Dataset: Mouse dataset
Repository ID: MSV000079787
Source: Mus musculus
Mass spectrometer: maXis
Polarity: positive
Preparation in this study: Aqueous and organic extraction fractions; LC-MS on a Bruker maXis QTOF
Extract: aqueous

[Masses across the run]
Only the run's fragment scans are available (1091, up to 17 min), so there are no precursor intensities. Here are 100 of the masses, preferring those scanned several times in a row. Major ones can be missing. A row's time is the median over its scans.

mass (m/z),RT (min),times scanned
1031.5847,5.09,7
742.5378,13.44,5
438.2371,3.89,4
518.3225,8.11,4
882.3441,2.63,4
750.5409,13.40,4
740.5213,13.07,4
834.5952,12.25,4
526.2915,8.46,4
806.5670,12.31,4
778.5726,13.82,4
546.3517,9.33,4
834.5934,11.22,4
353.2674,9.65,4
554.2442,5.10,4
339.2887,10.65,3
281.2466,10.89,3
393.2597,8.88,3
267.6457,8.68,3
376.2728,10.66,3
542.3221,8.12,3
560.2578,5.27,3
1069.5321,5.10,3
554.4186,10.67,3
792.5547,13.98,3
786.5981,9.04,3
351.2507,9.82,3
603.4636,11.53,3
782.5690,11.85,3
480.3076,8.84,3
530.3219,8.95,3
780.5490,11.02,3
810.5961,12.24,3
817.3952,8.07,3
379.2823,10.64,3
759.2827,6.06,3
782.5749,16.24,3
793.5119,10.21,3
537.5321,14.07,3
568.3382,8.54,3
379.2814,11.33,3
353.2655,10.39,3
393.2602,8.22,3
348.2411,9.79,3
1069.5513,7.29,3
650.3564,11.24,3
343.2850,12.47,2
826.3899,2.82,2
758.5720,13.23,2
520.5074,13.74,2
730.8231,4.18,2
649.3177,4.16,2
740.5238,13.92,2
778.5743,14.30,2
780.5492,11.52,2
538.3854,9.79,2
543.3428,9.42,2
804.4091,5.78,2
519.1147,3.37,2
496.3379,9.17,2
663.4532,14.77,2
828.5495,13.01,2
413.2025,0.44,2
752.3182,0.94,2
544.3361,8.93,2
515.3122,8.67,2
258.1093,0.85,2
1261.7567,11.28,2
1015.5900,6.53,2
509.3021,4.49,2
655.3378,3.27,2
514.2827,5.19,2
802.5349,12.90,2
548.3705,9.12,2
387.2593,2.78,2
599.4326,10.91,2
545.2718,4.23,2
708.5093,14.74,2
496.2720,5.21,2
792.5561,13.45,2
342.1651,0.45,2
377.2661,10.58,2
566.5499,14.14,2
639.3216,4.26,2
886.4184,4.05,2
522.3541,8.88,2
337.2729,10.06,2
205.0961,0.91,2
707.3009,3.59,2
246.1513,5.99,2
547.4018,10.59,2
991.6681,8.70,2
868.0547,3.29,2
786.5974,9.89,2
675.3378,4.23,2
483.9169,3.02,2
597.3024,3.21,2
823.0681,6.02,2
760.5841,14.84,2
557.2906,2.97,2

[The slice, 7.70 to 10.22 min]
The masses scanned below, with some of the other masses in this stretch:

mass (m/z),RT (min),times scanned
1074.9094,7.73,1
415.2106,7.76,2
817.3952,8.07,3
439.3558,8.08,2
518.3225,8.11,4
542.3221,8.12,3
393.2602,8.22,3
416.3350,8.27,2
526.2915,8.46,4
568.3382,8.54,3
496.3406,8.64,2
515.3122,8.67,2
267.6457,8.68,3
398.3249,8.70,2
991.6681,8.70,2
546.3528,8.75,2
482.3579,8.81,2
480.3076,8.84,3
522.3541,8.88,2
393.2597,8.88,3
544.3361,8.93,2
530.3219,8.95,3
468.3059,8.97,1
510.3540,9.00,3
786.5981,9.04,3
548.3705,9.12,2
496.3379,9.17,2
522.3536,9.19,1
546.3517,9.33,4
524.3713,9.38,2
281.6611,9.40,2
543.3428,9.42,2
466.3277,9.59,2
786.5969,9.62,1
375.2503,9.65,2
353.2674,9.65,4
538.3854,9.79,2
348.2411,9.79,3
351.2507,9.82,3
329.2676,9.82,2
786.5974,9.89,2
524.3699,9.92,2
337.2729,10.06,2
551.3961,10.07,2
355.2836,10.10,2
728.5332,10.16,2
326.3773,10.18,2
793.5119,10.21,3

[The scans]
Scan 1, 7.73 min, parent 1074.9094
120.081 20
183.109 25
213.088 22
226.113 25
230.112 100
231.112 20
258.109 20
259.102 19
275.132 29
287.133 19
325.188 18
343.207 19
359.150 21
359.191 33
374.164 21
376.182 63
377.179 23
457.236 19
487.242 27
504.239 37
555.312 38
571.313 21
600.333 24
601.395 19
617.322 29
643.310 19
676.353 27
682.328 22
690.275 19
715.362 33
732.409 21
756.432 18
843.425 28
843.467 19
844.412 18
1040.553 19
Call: Small ions: 120.081 C8H10N+. Commonly read as 120.081 (phenylalanine immonium), though other structures fit. Formula: undetermined. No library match.

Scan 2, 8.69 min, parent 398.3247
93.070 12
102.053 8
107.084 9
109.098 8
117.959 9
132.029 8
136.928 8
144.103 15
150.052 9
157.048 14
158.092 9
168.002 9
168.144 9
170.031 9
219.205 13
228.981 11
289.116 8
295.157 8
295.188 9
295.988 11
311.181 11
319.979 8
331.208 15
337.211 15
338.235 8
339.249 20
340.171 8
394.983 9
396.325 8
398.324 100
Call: Best ion formula, uncertain: C23H44NO4+. A better scan would help confirm this.

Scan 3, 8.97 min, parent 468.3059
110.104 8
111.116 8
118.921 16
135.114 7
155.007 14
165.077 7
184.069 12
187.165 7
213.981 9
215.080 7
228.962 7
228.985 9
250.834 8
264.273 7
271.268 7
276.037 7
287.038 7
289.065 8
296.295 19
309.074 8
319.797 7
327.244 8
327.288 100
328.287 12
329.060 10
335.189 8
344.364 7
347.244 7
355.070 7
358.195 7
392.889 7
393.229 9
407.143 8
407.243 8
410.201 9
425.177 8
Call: Best ion formula, uncertain: C22H47NO7P+. Likely class: Glycerophospholipids.
Annotated peaks:
  111.116 C8H15+
  296.295 C19H38NO+
  327.288 C20H39O3+

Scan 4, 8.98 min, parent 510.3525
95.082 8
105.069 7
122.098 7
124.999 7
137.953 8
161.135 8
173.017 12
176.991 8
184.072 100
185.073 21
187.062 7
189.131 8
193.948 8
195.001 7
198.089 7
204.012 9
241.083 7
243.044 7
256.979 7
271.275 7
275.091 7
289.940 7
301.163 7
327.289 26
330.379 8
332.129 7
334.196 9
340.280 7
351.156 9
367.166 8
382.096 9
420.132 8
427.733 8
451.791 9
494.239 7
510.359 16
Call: Best ion formula, uncertain: C25H53NO7P+.
Annotated peaks:
  105.069 C8H9+
  124.999 C2H6O4P+
  184.072 C5H15NO4P+
  198.089 C6H17NO4P+
  241.083 C8H18O6P+
  327.289 C20H39O3+
  510.359 precursor

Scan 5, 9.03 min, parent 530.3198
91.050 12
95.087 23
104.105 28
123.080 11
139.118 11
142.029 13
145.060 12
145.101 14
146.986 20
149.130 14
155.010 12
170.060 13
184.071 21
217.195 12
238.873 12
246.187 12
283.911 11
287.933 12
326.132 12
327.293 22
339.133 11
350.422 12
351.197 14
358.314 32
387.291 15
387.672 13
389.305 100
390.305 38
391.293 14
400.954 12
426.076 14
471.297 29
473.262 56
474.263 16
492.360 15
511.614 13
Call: Best ion formula, uncertain: C27H49NO7P+. A better scan would help confirm this.

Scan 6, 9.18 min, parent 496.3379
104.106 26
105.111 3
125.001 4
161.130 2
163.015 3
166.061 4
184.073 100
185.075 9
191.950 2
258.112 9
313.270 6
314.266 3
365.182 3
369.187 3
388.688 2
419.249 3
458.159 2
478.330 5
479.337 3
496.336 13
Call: Level 3: LPC 16:0 | C24H50NO7P | [M+H]+.
Annotated peaks:
  104.106 C5H14NO+
  184.073 C5H15NO4P+
  478.330 C24H49NO6P+ loss of H2O
  496.336 precursor

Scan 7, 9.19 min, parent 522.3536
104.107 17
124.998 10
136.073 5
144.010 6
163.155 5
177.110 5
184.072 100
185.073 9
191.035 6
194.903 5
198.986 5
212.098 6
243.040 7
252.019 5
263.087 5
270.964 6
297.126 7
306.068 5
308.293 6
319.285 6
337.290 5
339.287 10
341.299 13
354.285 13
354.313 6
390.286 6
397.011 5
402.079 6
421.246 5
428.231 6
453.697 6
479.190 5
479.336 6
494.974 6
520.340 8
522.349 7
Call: Level 3: LPC 18:1 | C26H52NO7P | [M+H]+.
Annotated peaks:
  104.107 C5H14NO+
  184.072 C5H15NO4P+
  243.040 C10H12O5P+
  308.293 C20H38NO+
  319.285 C18H39O4+
  337.290 C25H37+
  339.287 C21H39O3+
  354.313 C25H40N+
  522.349 precursor

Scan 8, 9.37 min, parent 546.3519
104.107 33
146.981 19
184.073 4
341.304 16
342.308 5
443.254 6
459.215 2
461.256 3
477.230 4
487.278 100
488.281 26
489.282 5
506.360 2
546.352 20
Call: [M+Na]+ of C26H54NO7P. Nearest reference: LPC 18:0; the fit is partial. Class: lysophosphatidylcholine.
Annotated peaks:
  104.107 C5H14NO+
  146.981 C2H5NaO4P+
  341.304 C21H41O3+
  487.278 C23H45NaO7P+ loss of C3H9N
  546.352 precursor

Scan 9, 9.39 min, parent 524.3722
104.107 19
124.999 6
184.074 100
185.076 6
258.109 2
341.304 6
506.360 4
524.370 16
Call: Appears at about the same time as scan 8, and the two masses fit one molecule, C26H54NO7P, as [M+Na]+ there and [M+H]+ here. lysophosphatidylcholine; LPC 18:0; C26H54NO7P; [M+H]+.
Annotated peaks:
  104.107 C5H14NO+
  124.999 C2H6O4P+
  184.074 C5H15NO4P+
  341.304 C21H41O3+
  524.370 precursor

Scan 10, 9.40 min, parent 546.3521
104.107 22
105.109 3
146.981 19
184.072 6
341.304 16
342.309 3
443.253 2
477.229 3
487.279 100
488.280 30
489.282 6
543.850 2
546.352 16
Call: Elutes with scan 9, and the two masses fit one molecule, C26H54NO7P, as [M+H]+ there and [M+Na]+ here. C26H54NO7P, [M+Na]+: LPC 18:0 or an isomer (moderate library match). (lysophosphatidylcholine).
Annotated peaks:
  104.107 C5H14NO+
  146.981 C2H5NaO4P+
  341.304 C21H41O3+
  443.253 C21H41NaO6P+
  487.279 C23H45NaO7P+ loss of C3H9N
  546.352 precursor

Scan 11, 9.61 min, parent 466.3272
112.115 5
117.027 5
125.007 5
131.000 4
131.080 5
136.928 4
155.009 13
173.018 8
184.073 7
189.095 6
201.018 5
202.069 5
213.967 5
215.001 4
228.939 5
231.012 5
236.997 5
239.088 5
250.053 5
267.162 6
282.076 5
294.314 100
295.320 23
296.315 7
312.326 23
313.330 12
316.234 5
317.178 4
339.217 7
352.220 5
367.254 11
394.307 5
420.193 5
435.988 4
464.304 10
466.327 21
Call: Ion formula C23H49NO6P+; adduct and structure open. Likely class: Glycerophospholipids.
Annotated peaks:
  155.009 C3H8O5P+
  184.073 C5H15NO4P+
  294.314 C20H40N+
  312.326 C20H42NO+
  394.307 C20H45NO4P+ loss of C3H4O2
  466.327 precursor

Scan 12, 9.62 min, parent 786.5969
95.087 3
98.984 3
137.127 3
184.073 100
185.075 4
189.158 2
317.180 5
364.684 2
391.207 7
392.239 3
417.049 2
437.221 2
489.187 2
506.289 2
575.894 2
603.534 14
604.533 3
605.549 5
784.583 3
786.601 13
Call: Fragments are those of a phosphatidylcholine. Mass fits PC 36:2, C44H84NO8P, as [M+H]+.
Annotated peaks:
  184.073 C5H15NO4P+
  603.534 C39H71O4+
  605.549 C39H73O4+
  786.601 precursor

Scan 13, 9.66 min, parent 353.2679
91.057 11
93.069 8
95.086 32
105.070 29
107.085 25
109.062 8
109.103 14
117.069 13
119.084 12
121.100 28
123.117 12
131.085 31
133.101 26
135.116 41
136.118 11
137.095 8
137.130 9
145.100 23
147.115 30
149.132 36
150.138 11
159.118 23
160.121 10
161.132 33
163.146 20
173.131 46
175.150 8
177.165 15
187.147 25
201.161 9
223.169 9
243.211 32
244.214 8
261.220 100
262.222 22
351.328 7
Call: Ion C21H37O4+, likely [M+H]+ of C21H36O4; structure open.
Annotated peaks:
  93.069 C7H9+
  95.086 C7H11+
  105.070 C8H9+
  107.085 C8H11+
  117.069 C9H9+
  119.084 C9H11+
  123.117 C9H15+
  131.085 C10H11+
  133.101 C10H13+
  135.116 C10H15+
  137.095 C9H13O+
  145.100 C11H13+
  149.132 C11H17+
  161.132 C12H17+
  173.131 C13H17+
  187.147 C14H19+
  223.169 C14H23O2+
  243.211 C18H27+
  261.220 C18H29O+ loss of C3H8O3

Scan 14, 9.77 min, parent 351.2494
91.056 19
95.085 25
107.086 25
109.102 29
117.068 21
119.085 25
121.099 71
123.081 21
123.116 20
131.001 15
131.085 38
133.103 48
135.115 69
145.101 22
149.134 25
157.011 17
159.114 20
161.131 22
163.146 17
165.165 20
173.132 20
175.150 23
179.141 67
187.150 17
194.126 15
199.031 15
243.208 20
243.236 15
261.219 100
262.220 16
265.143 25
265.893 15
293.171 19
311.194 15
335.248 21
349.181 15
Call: Likely the lipid MG 16:1 (C19H36O4, [M+Na]+). This ion alone may not settle the call.
Annotated peaks:
  95.085 C7H11+
  107.086 C8H11+
  109.102 C8H13+
  119.085 C9H11+
  123.116 C9H15+
  131.085 C10H11+
  135.115 C10H15+
  145.101 C11H13+
  161.131 C12H17+
  173.132 C13H17+
  179.141 C10H20NaO+
  293.171 C15H26NaO4+ loss of C4H10

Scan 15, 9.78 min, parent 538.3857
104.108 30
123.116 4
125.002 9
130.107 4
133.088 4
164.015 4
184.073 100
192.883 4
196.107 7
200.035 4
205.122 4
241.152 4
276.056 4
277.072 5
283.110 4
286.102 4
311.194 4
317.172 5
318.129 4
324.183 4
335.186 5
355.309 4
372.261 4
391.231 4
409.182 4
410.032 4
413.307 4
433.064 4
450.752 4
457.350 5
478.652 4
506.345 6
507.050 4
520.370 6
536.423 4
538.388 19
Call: Lipid: LPC 19:0 (C27H56NO7P, [M+H]+).
Annotated peaks:
  184.073 C5H15NO4P+
  317.172 C12H30O7P+
  538.388 precursor

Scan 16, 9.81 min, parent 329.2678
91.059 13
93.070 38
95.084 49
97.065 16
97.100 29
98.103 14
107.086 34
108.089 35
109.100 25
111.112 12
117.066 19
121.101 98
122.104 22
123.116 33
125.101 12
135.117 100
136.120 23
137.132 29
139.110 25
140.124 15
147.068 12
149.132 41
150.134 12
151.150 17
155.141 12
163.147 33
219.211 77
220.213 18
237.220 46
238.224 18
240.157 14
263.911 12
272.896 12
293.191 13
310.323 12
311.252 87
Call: Appears at about the same time as scan 14, and the two masses fit one molecule, C19H36O4, as [M+Na]+ there and [M+H]+ here. That would make the ion C19H37O4+.
Annotated peaks:
  93.070 C7H9+
  95.084 C7H11+
  97.065 C6H9O+
  97.100 C7H13+
  107.086 C8H11+
  109.100 C8H13+
  121.101 C9H13+
  123.116 C9H15+
  135.117 C10H15+
  137.132 C10H17+
  149.132 C11H17+
  163.147 C12H19+
  219.211 C16H27+
  237.220 C16H29O+ loss of C3H8O3

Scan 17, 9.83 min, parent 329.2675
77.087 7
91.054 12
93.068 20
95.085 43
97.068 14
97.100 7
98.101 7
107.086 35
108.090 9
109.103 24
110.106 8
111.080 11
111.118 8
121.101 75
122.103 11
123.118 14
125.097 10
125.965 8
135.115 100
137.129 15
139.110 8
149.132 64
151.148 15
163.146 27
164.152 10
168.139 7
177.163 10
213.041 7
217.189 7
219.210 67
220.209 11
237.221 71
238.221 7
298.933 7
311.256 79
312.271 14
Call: Elutes with scan 14, and the two masses fit one molecule, C19H36O4, as [M+Na]+ there and [M+H]+ here. So this ion is probably C19H37O4+.
Annotated peaks:
  91.054 C7H7+
  95.085 C7H11+
  111.080 C7H11O+
  121.101 C9H13+
  135.115 C10H15+
  149.132 C11H17+
  151.148 C11H19+
  177.163 C13H21+
  219.210 C16H27+
  237.221 C16H29O+ loss of C3H8O3
  311.256 C19H35O3+ loss of H2O

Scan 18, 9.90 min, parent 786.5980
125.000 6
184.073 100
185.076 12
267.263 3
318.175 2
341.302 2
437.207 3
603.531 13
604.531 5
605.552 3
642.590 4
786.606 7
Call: phosphatidylcholine; PC 36:2; C44H84NO8P; [M+H]+.
Annotated peaks:
  125.000 C2H6O4P+
  184.073 C5H15NO4P+
  603.531 C39H71O4+
  604.531 C38H70NO4+
  642.590 C39H81NO3P+
  786.606 precursor

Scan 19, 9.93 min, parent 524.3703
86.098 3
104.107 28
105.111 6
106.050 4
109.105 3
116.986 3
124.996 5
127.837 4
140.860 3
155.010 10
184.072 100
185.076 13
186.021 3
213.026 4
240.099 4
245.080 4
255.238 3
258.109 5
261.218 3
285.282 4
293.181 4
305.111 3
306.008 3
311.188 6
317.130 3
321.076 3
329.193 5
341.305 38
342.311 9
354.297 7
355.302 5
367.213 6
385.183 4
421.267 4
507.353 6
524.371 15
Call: [M+H]+ of LPC 18:0, C26H54NO7P (rule-based lipid annotation).
Annotated peaks:
  104.107 C5H14NO+
  155.010 C3H8O5P+
  184.072 C5H15NO4P+
  258.109 C8H21NO6P+
  341.305 C21H41O3+
  524.371 precursor

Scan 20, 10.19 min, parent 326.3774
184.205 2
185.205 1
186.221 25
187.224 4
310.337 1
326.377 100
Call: [M]+ of C22H48N: Didecyl-dimethylammonium, CCCCCCCCCC[N+](C)(C)CCCCCCCCCC, or an isomer much like it. Likely class: Organonitrogen compounds.
Annotated peaks:
  184.205 C12H26N+
  186.221 C12H28N+
  326.377 precursor

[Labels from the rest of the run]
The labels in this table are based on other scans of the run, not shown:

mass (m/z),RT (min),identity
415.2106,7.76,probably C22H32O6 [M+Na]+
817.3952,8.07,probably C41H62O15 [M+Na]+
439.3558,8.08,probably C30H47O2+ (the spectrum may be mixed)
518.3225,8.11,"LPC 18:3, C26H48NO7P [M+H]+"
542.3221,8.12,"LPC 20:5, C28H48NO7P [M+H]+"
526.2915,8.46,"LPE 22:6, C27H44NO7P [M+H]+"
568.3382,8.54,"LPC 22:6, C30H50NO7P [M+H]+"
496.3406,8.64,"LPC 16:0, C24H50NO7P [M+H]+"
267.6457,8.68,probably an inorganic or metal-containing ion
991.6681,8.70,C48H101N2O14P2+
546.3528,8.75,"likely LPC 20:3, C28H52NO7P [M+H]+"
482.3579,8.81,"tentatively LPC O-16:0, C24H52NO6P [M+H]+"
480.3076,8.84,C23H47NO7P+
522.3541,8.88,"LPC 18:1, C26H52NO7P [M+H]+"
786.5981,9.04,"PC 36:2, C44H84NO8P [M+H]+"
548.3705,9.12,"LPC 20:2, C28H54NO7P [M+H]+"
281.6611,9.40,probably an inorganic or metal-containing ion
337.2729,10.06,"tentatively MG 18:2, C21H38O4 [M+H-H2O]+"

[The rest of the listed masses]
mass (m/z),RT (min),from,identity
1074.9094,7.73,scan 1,not assigned
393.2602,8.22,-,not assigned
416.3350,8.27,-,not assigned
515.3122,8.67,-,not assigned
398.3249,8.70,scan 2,tentatively C23H44NO4+
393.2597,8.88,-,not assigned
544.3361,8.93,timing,probably [M+Na]+ of the molecule that gives 522.3541 (LPC 18:1)
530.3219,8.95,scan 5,tentatively C27H49NO7P+
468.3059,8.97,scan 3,tentatively C22H47NO7P+
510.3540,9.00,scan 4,tentatively C25H53NO7P+
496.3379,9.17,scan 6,"LPC 16:0, C24H50NO7P [M+H]+"
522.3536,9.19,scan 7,"LPC 18:1, C26H52NO7P [M+H]+"
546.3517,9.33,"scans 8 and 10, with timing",probably [M+Na]+ of the molecule that gives 524.3713 (LPC 18:0)
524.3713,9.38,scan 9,"LPC 18:0, C26H54NO7P [M+H]+"
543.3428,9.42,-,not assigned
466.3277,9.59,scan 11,C23H49NO6P+
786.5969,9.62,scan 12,"PC 36:2, C44H84NO8P [M+H]+"
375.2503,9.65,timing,probably [M+Na]+ of the molecule that gives 353.2674 (C21H36O4)
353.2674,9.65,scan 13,probably C21H36O4 [M+H]+
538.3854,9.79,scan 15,"LPC 19:0, C27H56NO7P [M+H]+"
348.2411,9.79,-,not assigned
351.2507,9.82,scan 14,"likely MG 16:1, C19H36O4 [M+Na]+"
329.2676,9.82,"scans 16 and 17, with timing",probably [M+H]+ of the molecule that gives 351.2507 (likely MG 16:1)
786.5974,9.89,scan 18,"PC 36:2, C44H84NO8P [M+H]+"
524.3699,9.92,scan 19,"LPC 18:0, C26H54NO7P [M+H]+"
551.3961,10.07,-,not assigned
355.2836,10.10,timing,probably [M+H]+ of the molecule that gives 337.2729 (tentatively MG 18:2)
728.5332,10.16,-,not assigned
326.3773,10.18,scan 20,"Didecyl-dimethylammonium or an isomer, C22H48N [M]+, usually a lab contaminant"
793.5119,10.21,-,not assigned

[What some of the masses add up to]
- At 8.88 min, 2 masses probably come from one molecule, LPC 18:1 (C26H52NO7P): 522.3541 [M+H]+ and 544.3361 [M+Na]+.
- At 9.38 min, 2 masses probably come from one molecule, LPC 18:0 (C26H54NO7P): 524.3713 [M+H]+ and 546.3517 [M+Na]+.
- At 9.65 min, 2 masses probably come from one molecule, C21H36O4: 353.2674 [M+H]+ and 375.2503 [M+Na]+.
- At 9.82 min, 2 masses probably come from one molecule, likely MG 16:1 (C19H36O4): 351.2507 [M+Na]+ and 329.2676 [M+H]+.
- At 10.06 min, 2 masses probably come from one molecule, tentatively MG 18:2 (C21H38O4): 337.2729 [M+H-H2O]+ and 355.2836 [M+H]+.